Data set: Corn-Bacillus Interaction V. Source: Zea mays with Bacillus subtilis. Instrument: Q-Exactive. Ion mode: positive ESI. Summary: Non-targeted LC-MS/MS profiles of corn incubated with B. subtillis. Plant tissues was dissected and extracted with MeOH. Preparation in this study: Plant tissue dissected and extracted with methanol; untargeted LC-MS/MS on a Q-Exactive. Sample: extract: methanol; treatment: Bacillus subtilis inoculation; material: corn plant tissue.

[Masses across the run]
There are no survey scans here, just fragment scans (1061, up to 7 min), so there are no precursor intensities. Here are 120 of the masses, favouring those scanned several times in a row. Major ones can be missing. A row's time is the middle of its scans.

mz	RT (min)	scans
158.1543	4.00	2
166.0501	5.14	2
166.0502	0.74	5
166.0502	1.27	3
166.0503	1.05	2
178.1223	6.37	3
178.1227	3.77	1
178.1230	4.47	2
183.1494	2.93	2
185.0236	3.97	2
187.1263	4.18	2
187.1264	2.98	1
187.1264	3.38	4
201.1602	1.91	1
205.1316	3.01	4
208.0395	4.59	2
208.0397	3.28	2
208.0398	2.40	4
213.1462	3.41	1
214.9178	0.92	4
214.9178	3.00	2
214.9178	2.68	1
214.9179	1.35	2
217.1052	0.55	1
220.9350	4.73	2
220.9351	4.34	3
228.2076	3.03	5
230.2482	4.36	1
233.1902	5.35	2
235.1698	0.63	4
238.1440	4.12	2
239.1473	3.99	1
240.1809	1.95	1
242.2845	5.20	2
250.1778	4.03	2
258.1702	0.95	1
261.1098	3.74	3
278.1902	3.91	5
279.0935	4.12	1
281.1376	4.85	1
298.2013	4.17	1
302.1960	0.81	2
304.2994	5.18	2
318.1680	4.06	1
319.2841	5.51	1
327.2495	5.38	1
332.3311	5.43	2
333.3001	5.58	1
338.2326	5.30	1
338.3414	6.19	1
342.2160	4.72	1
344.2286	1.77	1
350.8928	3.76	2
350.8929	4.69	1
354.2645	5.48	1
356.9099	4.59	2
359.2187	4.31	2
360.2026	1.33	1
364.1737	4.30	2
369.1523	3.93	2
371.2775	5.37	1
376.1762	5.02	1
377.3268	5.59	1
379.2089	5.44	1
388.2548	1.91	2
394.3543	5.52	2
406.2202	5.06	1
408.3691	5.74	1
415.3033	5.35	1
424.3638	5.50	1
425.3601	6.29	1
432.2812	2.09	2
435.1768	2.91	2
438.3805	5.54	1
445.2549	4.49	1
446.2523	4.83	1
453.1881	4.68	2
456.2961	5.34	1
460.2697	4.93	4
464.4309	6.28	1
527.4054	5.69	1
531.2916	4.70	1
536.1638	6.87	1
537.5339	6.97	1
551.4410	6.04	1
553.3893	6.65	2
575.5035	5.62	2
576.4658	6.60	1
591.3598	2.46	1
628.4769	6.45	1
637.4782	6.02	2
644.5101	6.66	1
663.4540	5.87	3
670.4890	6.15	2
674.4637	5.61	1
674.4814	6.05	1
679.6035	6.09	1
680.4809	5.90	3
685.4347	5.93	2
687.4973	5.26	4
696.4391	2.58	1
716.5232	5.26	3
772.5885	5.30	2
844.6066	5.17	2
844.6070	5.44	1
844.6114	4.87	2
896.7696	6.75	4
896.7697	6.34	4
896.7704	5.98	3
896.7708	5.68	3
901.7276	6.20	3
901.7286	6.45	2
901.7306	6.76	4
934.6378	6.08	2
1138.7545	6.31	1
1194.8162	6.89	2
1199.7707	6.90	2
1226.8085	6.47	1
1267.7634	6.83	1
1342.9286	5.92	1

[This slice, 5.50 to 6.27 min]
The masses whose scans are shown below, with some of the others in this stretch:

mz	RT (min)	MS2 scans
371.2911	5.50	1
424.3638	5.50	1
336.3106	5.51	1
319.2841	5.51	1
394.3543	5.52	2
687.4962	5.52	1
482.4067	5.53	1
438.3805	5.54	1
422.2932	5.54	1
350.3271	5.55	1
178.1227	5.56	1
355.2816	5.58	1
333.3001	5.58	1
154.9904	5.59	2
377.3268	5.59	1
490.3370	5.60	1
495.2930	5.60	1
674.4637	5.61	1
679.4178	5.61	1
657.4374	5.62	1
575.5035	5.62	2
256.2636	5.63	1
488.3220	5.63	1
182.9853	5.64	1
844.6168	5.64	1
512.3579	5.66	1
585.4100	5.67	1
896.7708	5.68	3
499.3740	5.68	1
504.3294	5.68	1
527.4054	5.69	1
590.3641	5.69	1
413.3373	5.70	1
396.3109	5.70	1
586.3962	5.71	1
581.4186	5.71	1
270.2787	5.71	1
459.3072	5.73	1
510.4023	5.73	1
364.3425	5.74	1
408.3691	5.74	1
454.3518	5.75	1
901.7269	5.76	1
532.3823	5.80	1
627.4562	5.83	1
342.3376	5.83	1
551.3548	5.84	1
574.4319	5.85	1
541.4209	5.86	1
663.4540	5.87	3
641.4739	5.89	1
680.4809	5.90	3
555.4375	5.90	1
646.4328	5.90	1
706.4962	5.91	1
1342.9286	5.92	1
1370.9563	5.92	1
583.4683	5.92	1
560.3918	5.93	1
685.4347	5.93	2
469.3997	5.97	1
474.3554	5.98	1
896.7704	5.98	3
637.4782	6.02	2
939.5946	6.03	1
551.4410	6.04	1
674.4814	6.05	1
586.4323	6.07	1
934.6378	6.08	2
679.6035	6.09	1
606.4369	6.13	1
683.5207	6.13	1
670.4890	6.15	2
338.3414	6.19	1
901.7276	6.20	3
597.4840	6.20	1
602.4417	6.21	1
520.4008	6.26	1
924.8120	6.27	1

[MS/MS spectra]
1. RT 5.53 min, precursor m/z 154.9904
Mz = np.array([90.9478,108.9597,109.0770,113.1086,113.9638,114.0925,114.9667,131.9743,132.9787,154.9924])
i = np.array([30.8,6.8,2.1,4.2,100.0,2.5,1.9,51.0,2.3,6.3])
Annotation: Reads as inorganic or metal-containing ion.

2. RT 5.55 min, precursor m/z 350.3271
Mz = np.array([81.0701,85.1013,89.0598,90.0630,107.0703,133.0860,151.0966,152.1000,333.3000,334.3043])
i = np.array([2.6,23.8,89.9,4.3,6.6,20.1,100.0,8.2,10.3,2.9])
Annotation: [M+NH4]+ of C19H40O4; a weak lead is 2-[2-(2-tridecoxyethoxy)ethoxy]ethanol, CCCCCCCCCCCCCOCCOCCOCCO or something close to it. Likely class: Organooxygen compounds.
Peak assignments:
  85.1013 C6H13+
  107.0703 C4H11O3+
  151.0966 C6H15O4+
  333.3000 C19H41O4+

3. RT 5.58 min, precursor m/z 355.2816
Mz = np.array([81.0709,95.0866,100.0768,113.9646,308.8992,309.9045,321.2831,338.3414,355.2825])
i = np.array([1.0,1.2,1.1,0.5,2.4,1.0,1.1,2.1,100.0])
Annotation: Appears at about the same time as scan 2, and together they fit one molecule, C19H40O4, as [M+NH4]+ there and [M+Na]+ here. From this scan alone: Ion formula C21H39O4+; adduct and structure open. A better scan would help confirm this.

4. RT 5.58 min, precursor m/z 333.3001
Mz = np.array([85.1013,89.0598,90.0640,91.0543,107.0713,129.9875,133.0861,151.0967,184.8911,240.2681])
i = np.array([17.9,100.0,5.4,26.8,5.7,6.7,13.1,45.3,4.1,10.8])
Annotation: Comes out with scan 2, and together they fit one molecule, C19H40O4, as [M+NH4]+ there and [M+H]+ here. [M+H]+ of C19H40O4; a weak lead is 2-[2-(2-tridecoxyethoxy)ethoxy]ethanol, CCCCCCCCCCCCCOCCOCCOCCO or something close to it.
Peak assignments:
  85.1013 C6H13+
  91.0543 C7H7+
  107.0713 C4H11O3+
  151.0967 C6H15O4+

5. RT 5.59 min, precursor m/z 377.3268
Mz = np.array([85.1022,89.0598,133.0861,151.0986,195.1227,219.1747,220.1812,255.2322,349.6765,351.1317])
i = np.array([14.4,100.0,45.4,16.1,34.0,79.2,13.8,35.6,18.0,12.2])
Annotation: C21H45O5+; most likely C21H44O5 as [M+H]+. No structure assigned. Likely class: Organooxygen compounds. A better scan would help confirm this.
Peak assignments:
  85.1022 C6H13+
  195.1227 C8H19O5+
Chance of each structure for C21H44O5 [M+H]+:
  2-[2-[2-(2-tridecoxyethoxy)ethoxy]ethoxy]ethanol, CCCCCCCCCCCCCOCCOCCOCCOCCO 42%
  2-[2-[2-[2-(11-methyldodecoxy)ethoxy]ethoxy]ethoxy]ethanol, CC(C)CCCCCCCCCCOCCOCCOCCOCCO 3%
  not listed 55%

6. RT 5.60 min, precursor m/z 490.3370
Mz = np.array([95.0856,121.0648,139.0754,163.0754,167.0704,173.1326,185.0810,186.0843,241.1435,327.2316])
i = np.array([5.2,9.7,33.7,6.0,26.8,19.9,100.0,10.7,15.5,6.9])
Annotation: C25H48NO8+; most likely C25H44O8 as [M+NH4]+. No structure assigned. Likely class: Carboxylic acids and derivatives.
Peak assignments:
  95.0856 C7H11+
  121.0648 C8H9O+
  139.0754 C8H11O2+
  163.0754 C10H11O2+
  167.0704 C9H11O3+
  173.1326 C13H17+
  185.0810 C9H13O4+
  241.1435 C13H21O4+
  327.2316 C22H31O2+

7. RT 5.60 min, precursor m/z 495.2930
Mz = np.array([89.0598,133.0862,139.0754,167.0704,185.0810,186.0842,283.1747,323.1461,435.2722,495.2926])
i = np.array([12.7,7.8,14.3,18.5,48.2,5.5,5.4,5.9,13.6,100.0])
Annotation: Comes out with scan 6, and together they fit one molecule, C25H44O8, as [M+NH4]+ there and [M+Na]+ here. That would make the ion C25H44NaO8+.
Peak assignments:
  89.0598 C4H9O2+
  133.0862 C6H13O3+
  139.0754 C8H11O2+
  167.0704 C9H11O3+
  185.0810 C9H13O4+
  283.1747 C12H27O7+
  323.1461 C15H24NaO6+
  435.2722 C23H40NaO6+
  495.2926 precursor

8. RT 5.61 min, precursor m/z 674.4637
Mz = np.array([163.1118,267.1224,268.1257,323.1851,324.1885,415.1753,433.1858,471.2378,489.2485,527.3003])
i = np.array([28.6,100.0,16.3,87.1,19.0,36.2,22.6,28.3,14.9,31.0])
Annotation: [M+NH4]+ of C39H60O8, probably CC(C)(C)c1cc(CCC(=O)OCC(CO)(CO)COC(=O)CCc2cc(C(C)(C)C)c(O)c(C(C)(C)C)c2)cc(C(C)(C)C)c1O. Likely class: Benzene and substituted derivatives.
Peak assignments:
  163.1118 C11H15O+
  267.1224 C14H19O5+
  323.1851 C18H27O5+
  433.1858 C23H29O8+
  489.2485 C27H37O8+
Chance of each structure for C39H60O8 [M+NH4]+:
  CC(C)(C)c1cc(CCC(=O)OCC(CO)(CO)COC(=O)CCc2cc(C(C)(C)C)c(O)c(C(C)(C)C)c2)cc(C(C)(C)C)c1O 76%
  not listed 24%

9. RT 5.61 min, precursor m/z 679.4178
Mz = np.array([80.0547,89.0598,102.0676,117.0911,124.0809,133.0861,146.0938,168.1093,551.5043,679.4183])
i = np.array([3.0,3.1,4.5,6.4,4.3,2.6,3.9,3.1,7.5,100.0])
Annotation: Appears at about the same time as scan 8, and together they fit one molecule, C39H60O8, as [M+NH4]+ there and [M+Na]+ here. So this ion is probably C39H60NaO8+.
Peak assignments:
  117.0911 C6H13O2+
  679.4183 precursor

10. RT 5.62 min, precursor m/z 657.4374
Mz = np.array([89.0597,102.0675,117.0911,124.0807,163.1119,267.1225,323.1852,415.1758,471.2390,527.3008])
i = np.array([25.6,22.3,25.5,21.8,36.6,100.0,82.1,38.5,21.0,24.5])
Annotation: Elutes with scan 8, and the two masses fit one molecule, C39H60O8, as [M+NH4]+ there and [M+H]+ here. [M+H]+ of C39H60O8; best candidate, uncertain: CC(C)(C)c1cc(CCC(=O)OCC(CO)(CO)COC(=O)CCc2cc(C(C)(C)C)c(O)c(C(C)(C)C)c2)cc(C(C)(C)C)c1O.
Peak assignments:
  117.0911 C6H13O2+
  163.1119 C11H15O+
  267.1225 C14H19O5+
  323.1852 C18H27O5+
  415.1758 C23H27O7+
  471.2390 C27H35O7+
  527.3008 C31H43O7+
Chance of each structure for C39H60O8 [M+H]+:
  CC(C)(C)c1cc(CCC(=O)OCC(CO)(CO)COC(=O)CCc2cc(C(C)(C)C)c(O)c(C(C)(C)C)c2)cc(C(C)(C)C)c1O 65%
  not listed 35%

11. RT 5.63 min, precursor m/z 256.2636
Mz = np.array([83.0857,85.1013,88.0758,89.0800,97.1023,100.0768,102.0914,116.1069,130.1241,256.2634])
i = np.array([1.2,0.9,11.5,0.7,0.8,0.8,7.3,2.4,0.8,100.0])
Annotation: [M+H]+ of C16H33NO; probably Palmitamide, CCCCCCCCCCCCCCCC(N)=O or a near isomer. Likely class: Fatty Acyls.
Peak assignments:
  83.0857 C6H11+
  85.1013 C6H13+
  88.0758 C4H10NO+
  97.1023 C7H13+
  100.0768 C5H10NO+
  102.0914 C5H12NO+
  116.1069 C6H14NO+
  256.2634 precursor

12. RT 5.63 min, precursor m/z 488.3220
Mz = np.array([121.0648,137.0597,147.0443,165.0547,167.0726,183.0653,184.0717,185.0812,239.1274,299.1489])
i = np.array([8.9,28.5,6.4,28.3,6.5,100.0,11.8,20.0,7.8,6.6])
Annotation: Tentative composition C25H46NO8+. This ion alone may not settle the call.
Peak assignments:
  121.0648 C8H9O+
  137.0597 C8H9O2+
  147.0443 C9H7O2+
  165.0547 C9H9O3+
  183.0653 C9H11O4+
  185.0812 C9H13O4+
  239.1274 C13H19O4+
  299.1489 C15H23O6+

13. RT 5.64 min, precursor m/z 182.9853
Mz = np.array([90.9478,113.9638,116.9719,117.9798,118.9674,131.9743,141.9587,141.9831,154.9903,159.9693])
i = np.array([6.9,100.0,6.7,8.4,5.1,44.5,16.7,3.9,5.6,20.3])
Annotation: Reads as inorganic or metal-containing ion.

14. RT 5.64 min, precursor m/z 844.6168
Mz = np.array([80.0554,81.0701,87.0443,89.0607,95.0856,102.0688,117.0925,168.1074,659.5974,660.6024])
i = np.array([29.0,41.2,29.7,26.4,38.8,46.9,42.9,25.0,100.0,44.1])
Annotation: No confident formula. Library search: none.

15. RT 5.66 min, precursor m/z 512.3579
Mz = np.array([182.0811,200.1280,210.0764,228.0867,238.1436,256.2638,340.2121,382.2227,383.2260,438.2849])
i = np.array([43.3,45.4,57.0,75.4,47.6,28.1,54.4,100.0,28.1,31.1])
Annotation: C28H50NO7+; most likely C28H49NO7 as [M+H]+. No structure assigned. A better scan would help confirm this.
Peak assignments:
  182.0811 C9H12NO3+
  200.1280 C10H18NO3+
  210.0764 C10H12NO4+
  228.0867 C10H14NO5+
  238.1436 C13H20NO3+
  256.2638 C16H34NO+
  340.2121 C18H30NO5+
  382.2227 C20H32NO6+
  438.2849 C24H40NO6+

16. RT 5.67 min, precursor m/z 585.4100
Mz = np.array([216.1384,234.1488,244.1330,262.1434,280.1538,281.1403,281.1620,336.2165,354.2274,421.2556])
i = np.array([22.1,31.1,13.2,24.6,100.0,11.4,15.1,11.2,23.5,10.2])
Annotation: Formula candidates: C31H57N2O8+, score 0.13. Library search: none.

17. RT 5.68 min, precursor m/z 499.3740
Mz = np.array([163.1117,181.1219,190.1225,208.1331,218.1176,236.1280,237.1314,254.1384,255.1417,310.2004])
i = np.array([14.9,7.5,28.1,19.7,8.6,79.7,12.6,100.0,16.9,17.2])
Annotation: Tentative composition C27H51N2O6+.
Peak assignments:
  163.1117 C11H15O+
  181.1219 C11H17O2+
  190.1225 C12H16NO+
  208.1331 C12H18NO2+
  218.1176 C13H16NO2+
  236.1280 C13H18NO3+
  254.1384 C13H20NO4+
  310.2004 C17H28NO4+

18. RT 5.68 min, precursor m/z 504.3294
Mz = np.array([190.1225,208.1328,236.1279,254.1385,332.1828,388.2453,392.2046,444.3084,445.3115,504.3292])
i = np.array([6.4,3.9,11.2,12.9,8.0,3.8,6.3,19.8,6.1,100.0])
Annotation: Tentative composition C27H47NNaO6+.
Peak assignments:
  190.1225 C12H16NO+
  208.1328 C12H18NO2+
  236.1279 C13H18NO3+
  254.1385 C13H20NO4+
  332.1828 C17H27NNaO4+
  388.2453 C21H35NNaO4+
  392.2046 C19H31NNaO6+
  444.3084 C25H43NNaO4+
  504.3292 precursor

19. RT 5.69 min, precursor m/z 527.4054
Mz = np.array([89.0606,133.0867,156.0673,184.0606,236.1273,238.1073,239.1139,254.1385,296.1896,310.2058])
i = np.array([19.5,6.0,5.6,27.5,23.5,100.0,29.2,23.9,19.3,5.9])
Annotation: No confident formula. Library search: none.

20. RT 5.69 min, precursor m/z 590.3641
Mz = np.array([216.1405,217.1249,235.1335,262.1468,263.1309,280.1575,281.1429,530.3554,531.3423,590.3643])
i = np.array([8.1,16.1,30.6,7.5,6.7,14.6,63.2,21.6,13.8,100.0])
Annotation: No confident formula. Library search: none.

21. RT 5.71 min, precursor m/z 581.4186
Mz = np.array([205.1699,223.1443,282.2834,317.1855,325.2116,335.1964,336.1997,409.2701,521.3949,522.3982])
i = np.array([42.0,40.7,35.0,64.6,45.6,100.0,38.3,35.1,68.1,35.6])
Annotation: Neutral losses: C2H4O2 to 521.3949. Formula candidates: C32H57N2O7+, score 0.17. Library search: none.

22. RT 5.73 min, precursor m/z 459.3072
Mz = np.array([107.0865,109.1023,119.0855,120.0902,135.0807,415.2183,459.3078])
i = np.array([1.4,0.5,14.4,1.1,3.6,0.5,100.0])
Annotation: Tentative composition C23H48KO6+. This ion alone may not settle the call.
Peak assignments:
  107.0865 C8H11+
  119.0855 C9H11+
  135.0807 C9H11O+
  459.3078 precursor

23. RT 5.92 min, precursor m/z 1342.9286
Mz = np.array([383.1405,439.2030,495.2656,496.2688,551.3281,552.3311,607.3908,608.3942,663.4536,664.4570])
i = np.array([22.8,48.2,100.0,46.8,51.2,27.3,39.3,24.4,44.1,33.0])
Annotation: Tentative composition C84H130NO8P2+. This ion alone may not settle the call.

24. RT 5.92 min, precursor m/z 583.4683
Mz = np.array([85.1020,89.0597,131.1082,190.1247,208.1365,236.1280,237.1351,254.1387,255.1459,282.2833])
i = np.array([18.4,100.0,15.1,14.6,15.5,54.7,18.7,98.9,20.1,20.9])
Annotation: No confident formula. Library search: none.

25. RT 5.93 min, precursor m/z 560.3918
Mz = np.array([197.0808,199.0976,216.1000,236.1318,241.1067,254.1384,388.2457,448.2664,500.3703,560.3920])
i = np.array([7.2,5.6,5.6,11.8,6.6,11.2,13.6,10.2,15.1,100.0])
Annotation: C31H55NNaO6+; most likely C31H55NO6 as [M+Na]+. No structure assigned. A better scan would help confirm this.
Peak assignments:
  197.0808 C10H13O4+
  199.0976 C10H15O4+
  216.1000 C11H15NNaO2+
  388.2457 C21H35NNaO4+
  448.2664 C23H39NNaO6+
  500.3703 C29H51NNaO4+
  560.3920 precursor

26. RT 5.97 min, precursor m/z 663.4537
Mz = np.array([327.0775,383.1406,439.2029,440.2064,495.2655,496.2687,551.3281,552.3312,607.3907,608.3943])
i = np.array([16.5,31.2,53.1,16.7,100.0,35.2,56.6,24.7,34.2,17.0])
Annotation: Tris(2,4-di-tert-butylphenyl)phosphate, C42H63O4P, [M+H]+, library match (level 2). SMILES CC(C)(C)c1cc(C(C)(C)C)ccc1OP(=O)(Oc1ccc(C(C)(C)C)cc1C(C)(C)C)Oc1ccc(C(C)(C)C)cc1C(C)(C)C. Class: Organic acids and derivatives > Organic phosphoric acids and derivatives.
Peak assignments:
  327.0775 C18H16O4P+
  383.1406 C22H24O4P+
  439.2029 C26H32O4P+
  495.2655 C30H40O4P+
  551.3281 C34H48O4P+
  607.3907 C38H56O4P+

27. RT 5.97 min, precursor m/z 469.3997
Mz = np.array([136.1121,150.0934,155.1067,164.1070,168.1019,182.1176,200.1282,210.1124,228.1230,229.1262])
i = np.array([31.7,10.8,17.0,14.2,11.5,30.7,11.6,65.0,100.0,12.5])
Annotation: Formula candidates: C27H53N2O4+, score 0.32. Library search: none.

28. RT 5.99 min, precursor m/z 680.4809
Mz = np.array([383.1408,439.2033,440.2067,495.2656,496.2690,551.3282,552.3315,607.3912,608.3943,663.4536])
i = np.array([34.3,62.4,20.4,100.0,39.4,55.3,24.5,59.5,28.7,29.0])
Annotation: Comes out with scan 26, and together they fit one molecule, C42H63O4P, as [M+H]+ there and [M+NH4]+ here. [M+NH4]+ of C42H63O4P, probably Tris(2,4-di-tert-butylphenyl)phosphate, CC(C)(C)c1ccc(OP(=O)(Oc2ccc(C(C)(C)C)cc2C(C)(C)C)Oc2ccc(C(C)(C)C)cc2C(C)(C)C)c(C(C)(C)C)c1. Likely class: Organic phosphoric acids and derivatives.
Peak assignments:
  383.1408 C22H24O4P+
  439.2033 C26H32O4P+
  495.2656 C30H40O4P+
  551.3282 C34H48O4P+
  607.3912 C38H56O4P+
  663.4536 C42H64O4P+
Chance of each structure for C42H63O4P [M+NH4]+:
  Tris(2,4-di-tert-butylphenyl)phosphate, CC(C)(C)c1ccc(OP(=O)(Oc2ccc(C(C)(C)C)cc2C(C)(C)C)Oc2ccc(C(C)(C)C)cc2C(C)(C)C)c(C(C)(C)C)c1 83%
  not listed 17%

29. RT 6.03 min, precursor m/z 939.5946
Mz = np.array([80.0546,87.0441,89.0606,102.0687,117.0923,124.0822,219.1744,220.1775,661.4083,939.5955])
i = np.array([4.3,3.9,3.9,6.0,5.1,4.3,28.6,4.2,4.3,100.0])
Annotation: C56H84NaO10+; most likely C56H84O10 as [M+Na]+. No structure assigned. A better scan would help confirm this.
Peak assignments:
  87.0441 C4H7O2+
  117.0923 C6H13O2+
  219.1744 C15H23O+
  939.5955 precursor
Chance of each structure for C56H84O10 [M+Na]+:
  CC(C)(C)c1cc(CCC(=O)OCC(CO)(COC(=O)CCc2cc(C(C)(C)C)c(O)c(C(C)(C)C)c2)COC(=O)CCc2cc(C(C)(C)C)c(O)c(C(C)(C)C)c2)cc(C(C)(C)C)c1O 36%
  not listed 64%

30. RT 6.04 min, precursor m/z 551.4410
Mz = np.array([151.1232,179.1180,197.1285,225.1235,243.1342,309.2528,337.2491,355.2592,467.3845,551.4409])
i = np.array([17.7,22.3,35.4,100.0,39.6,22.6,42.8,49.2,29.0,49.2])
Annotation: Tentative composition C32H59N2O5+.
Peak assignments:
  151.1232 C9H15N2+
  179.1180 C10H15N2O+
  197.1285 C10H17N2O2+
  225.1235 C11H17N2O3+
  243.1342 C11H19N2O4+
  309.2528 C18H33N2O2+
  337.2491 C19H33N2O3+
  355.2592 C19H35N2O4+
  467.3845 C27H51N2O4+
  551.4409 precursor

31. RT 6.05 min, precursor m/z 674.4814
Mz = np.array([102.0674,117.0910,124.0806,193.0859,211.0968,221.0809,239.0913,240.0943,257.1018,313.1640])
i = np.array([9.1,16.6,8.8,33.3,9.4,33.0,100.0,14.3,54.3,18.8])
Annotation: No confident formula. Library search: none.

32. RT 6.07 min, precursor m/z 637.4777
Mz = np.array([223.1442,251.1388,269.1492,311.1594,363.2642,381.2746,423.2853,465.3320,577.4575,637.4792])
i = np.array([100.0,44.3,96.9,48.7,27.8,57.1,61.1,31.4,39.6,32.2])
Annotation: Neutral losses: C2H4O2 to 577.4575. Formula candidates: C36H65N2O7+, score 0.19. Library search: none.

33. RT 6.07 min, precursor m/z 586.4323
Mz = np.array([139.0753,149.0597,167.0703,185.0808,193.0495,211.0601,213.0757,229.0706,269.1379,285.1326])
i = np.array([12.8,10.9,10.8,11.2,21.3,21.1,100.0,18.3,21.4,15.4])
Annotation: Tentative composition C32H60NO8+.
Peak assignments:
  139.0753 C8H11O2+
  149.0597 C9H9O2+
  167.0703 C9H11O3+
  185.0808 C9H13O4+
  193.0495 C10H9O4+
  211.0601 C10H11O5+
  213.0757 C10H13O5+
  229.0706 C10H13O6+
  269.1379 C14H21O5+
  285.1326 C14H21O6+

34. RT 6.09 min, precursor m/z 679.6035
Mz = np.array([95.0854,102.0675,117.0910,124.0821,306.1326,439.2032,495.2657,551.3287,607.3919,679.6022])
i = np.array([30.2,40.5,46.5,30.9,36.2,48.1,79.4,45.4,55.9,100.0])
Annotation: No confident formula. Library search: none.

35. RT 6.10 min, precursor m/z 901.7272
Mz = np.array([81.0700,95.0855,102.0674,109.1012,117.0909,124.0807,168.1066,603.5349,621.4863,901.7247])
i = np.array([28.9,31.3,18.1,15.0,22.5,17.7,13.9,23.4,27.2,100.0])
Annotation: Tentative composition C57H98NaO6+.
Peak assignments:
  81.0700 C6H9+
  95.0855 C7H11+
  109.1012 C8H13+
  117.0909 C6H13O2+
  901.7247 precursor

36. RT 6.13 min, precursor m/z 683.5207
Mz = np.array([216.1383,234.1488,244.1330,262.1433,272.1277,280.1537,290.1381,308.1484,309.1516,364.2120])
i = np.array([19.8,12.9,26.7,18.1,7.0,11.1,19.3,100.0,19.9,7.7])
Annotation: Tentative composition C38H71N2O8+.
Peak assignments:
  216.1383 C14H18NO+
  234.1488 C14H20NO2+
  244.1330 C15H18NO2+
  262.1433 C15H20NO3+
  272.1277 C16H18NO3+
  280.1537 C15H22NO4+
  290.1381 C16H20NO4+
  308.1484 C16H22NO5+
  364.2120 C20H30NO5+

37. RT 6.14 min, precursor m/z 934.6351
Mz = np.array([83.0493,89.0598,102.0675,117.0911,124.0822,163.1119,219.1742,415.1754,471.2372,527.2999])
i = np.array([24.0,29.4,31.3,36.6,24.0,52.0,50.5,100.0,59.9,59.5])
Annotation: Appears at about the same time as scan 29, and together they fit one molecule, C56H84O10, as [M+Na]+ there and [M+NH4]+ here. The ion is then C56H88NO10+.
Peak assignments:
  83.0493 C5H7O+
  117.0911 C6H13O2+
  163.1119 C11H15O+
  219.1742 C15H23O+
  415.1754 C23H27O7+
  471.2372 C27H35O7+
  527.2999 C31H43O7+

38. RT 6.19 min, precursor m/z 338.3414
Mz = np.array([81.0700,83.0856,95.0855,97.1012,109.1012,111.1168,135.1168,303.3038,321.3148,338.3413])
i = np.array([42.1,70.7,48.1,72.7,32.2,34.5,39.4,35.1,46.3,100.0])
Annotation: C22H44NO+; most likely C22H43NO as [M+H]+. No structure assigned. Likely class: Fatty Acyls.
Peak assignments:
  81.0700 C6H9+
  83.0856 C6H11+
  95.0855 C7H11+
  97.1012 C7H13+
  109.1012 C8H13+
  111.1168 C8H15+
  135.1168 C10H15+
  303.3038 C22H39+
  321.3148 C22H41O+
  338.3413 precursor

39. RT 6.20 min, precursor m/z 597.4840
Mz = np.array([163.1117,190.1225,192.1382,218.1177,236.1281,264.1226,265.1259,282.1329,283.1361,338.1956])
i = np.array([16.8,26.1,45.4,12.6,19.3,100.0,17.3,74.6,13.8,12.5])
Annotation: Ion formula C39H65O4+; adduct and structure open. A better scan would help confirm this. Some main peaks are unassigned, so the spectrum may be mixed.

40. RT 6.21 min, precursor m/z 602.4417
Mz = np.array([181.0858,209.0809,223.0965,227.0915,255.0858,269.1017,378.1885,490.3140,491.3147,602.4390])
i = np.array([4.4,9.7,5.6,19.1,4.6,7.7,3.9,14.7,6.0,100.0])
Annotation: Formula candidates: C36H60NO6+, score 0.34. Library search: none.

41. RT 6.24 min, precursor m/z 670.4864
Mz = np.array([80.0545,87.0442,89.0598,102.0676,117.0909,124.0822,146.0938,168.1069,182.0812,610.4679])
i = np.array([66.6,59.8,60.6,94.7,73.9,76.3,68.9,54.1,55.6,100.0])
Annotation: Neutral losses: C2H4O2 to 610.4679. No confident formula. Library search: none.

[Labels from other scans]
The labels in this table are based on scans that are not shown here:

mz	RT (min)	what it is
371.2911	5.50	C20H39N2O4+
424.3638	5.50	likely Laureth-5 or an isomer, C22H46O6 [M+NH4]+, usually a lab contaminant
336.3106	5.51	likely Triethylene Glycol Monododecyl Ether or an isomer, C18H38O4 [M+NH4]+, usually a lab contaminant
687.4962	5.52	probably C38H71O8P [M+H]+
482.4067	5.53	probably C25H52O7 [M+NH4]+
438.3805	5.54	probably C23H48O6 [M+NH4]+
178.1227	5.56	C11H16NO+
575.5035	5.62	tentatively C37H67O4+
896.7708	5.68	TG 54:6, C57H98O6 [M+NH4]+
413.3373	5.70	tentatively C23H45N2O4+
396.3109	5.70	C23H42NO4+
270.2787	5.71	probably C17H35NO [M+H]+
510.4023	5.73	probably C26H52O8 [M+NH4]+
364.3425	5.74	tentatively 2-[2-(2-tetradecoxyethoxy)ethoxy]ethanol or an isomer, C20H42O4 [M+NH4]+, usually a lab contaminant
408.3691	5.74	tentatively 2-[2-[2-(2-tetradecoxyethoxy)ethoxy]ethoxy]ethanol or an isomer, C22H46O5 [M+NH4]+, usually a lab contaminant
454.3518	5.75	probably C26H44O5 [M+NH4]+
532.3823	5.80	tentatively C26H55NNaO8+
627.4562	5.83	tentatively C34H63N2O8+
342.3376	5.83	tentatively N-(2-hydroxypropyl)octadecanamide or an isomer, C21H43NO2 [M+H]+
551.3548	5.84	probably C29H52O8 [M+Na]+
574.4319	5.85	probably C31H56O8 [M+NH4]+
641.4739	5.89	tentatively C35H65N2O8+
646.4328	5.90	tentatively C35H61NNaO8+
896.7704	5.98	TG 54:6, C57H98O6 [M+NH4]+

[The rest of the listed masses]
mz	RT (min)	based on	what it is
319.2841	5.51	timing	probably [M+H]+ of the molecule that gives 336.3106 (likely Triethylene Glycol Monododecyl Ether or an isomer), usually a lab contaminant
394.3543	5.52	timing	probably [M+NH4]+ of the molecule that gives 377.3268 (C21H44O5)
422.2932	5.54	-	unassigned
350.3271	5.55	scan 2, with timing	probably [M+NH4]+ of the molecule that gives 333.3001 (tentatively 2-[2-(2-tridecoxyethoxy)ethoxy]ethanol or an isomer), usually a lab contaminant
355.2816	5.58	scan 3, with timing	probably C21H39O4+, though it may just be [M+Na]+ of the molecule that gives 333.3001 (tentatively 2-[2-(2-tridecoxyethoxy)ethoxy]ethanol or an isomer), usually a lab contaminant
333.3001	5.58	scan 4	tentatively 2-[2-(2-tridecoxyethoxy)ethoxy]ethanol or an isomer, C19H40O4 [M+H]+, usually a lab contaminant
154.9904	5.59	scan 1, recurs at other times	probably an inorganic or metal-containing ion (perhaps background, or a peak's tail)
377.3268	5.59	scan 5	probably C21H44O5 [M+H]+
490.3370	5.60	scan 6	probably C25H44O8 [M+NH4]+
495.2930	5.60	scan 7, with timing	probably [M+Na]+ of the molecule that gives 490.3370 (C25H44O8)
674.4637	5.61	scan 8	likely CC(C)(C)c1cc(CCC(=O)OCC(CO)(CO)COC(=O)CCc2cc(C(C)(C)C)c(O)c(C(C)(C)C)c2)cc(C(C)(C)C)c1O, C39H60O8 [M+NH4]+, usually a lab contaminant
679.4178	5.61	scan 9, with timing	probably [M+Na]+ of the molecule that gives 674.4637 (C39H60O8), usually a lab contaminant
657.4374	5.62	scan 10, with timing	probably [M+H]+ of the molecule that gives 674.4637 (C39H60O8), usually a lab contaminant
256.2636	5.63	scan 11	likely Palmitamide or an isomer, C16H33NO [M+H]+, usually a lab contaminant
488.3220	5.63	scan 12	tentatively C25H46NO8+
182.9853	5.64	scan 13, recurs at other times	probably an inorganic or metal-containing ion (perhaps background, or a peak's tail)
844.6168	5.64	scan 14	unassigned
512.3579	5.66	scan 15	probably C28H49NO7 [M+H]+
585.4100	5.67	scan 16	unassigned
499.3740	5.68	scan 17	tentatively C27H51N2O6+
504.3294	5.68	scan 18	tentatively C27H47NNaO6+
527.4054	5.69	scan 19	unassigned
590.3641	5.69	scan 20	unassigned
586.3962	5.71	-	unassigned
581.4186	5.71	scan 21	unassigned
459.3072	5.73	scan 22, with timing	tentatively C23H48KO6+, though it may just be [M+Na]+ of the molecule that gives 454.3518 (C26H44O5)
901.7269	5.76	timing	probably [M+Na]+ of the molecule that gives 896.7708 (TG 54:6)
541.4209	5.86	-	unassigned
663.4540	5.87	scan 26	putatively Tris(2,4-di-tert-butylphenyl)phosphate, C42H63O4P [M+H]+, usually a lab contaminant
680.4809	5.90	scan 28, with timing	probably [M+NH4]+ of the molecule that gives 663.4540 (putatively Tris(2,4-di-tert-butylphenyl)phosphate), usually a lab contaminant
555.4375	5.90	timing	probably [M+NH4]+ of the molecule that gives 560.3918 (C31H55NO6)
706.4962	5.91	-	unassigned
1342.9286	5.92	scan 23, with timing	probably [2M+NH4]+ of the molecule that gives 663.4540 (putatively Tris(2,4-di-tert-butylphenyl)phosphate), usually a lab contaminant
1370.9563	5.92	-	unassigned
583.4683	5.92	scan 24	unassigned
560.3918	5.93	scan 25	probably C31H55NO6 [M+Na]+
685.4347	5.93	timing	probably [M+Na]+ of the molecule that gives 663.4540 (putatively Tris(2,4-di-tert-butylphenyl)phosphate), usually a lab contaminant
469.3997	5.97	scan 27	unassigned
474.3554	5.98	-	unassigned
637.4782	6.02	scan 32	unassigned
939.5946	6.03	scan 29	probably C56H84O10 [M+Na]+
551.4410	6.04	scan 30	tentatively C32H59N2O5+
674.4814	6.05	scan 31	unassigned
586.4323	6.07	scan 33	tentatively C32H60NO8+
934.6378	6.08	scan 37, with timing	probably [M+NH4]+ of the molecule that gives 939.5946 (C56H84O10)
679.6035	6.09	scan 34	unassigned
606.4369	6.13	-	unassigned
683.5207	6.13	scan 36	tentatively C38H71N2O8+
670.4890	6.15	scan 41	unassigned
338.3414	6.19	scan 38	probably C22H43NO [M+H]+
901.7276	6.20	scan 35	tentatively C57H98NaO6+
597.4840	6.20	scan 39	probably C39H65O4+ (the spectrum may be mixed)
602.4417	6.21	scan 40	unassigned
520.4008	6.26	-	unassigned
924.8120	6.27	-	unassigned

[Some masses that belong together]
- At 5.51 min, 2 masses probably come from one molecule, likely Triethylene Glycol Monododecyl Ether or an isomer (C18H38O4), usually a lab contaminant: 336.3106 [M+NH4]+ and 319.2841 [M+H]+.
- At 5.58 min, 2 masses probably come from one molecule, tentatively 2-[2-(2-tridecoxyethoxy)ethoxy]ethanol or an isomer (C19H40O4), usually a lab contaminant: 333.3001 [M+H]+ and 350.3271 [M+NH4]+.
- At 5.59 min, 2 masses probably come from one molecule, C21H44O5: 377.3268 [M+H]+ and 394.3543 [M+NH4]+.
- At 5.60 min, 2 masses probably come from one molecule, C25H44O8: 490.3370 [M+NH4]+ and 495.2930 [M+Na]+.
- At 5.61 min, 3 masses probably come from one molecule, likely CC(C)(C)c1cc(CCC(=O)OCC(CO)(CO)COC(=O)CCc2cc(C(C)(C)C)c(O)c(C(C)(C)C)c2)cc(C(C)(C)C)c1O (C39H60O8), usually a lab contaminant: 674.4637 [M+NH4]+, 657.4374 [M+H]+ and 679.4178 [M+Na]+.
- At 5.68 min, 2 masses probably come from one molecule, TG 54:6 (C57H98O6): 896.7708 [M+NH4]+ and 901.7269 [M+Na]+.
- At 5.87 min, 4 masses probably come from one molecule, putatively Tris(2,4-di-tert-butylphenyl)phosphate (C42H63O4P), usually a lab contaminant: 663.4540 [M+H]+, 685.4347 [M+Na]+, 680.4809 [M+NH4]+ and 1342.9286 [2M+NH4]+.
- At 5.93 min, 2 masses probably come from one molecule, C31H55NO6: 560.3918 [M+Na]+ and 555.4375 [M+NH4]+.
- At 6.03 min, 2 masses probably come from one molecule, C56H84O10: 939.5946 [M+Na]+ and 934.6378 [M+NH4]+.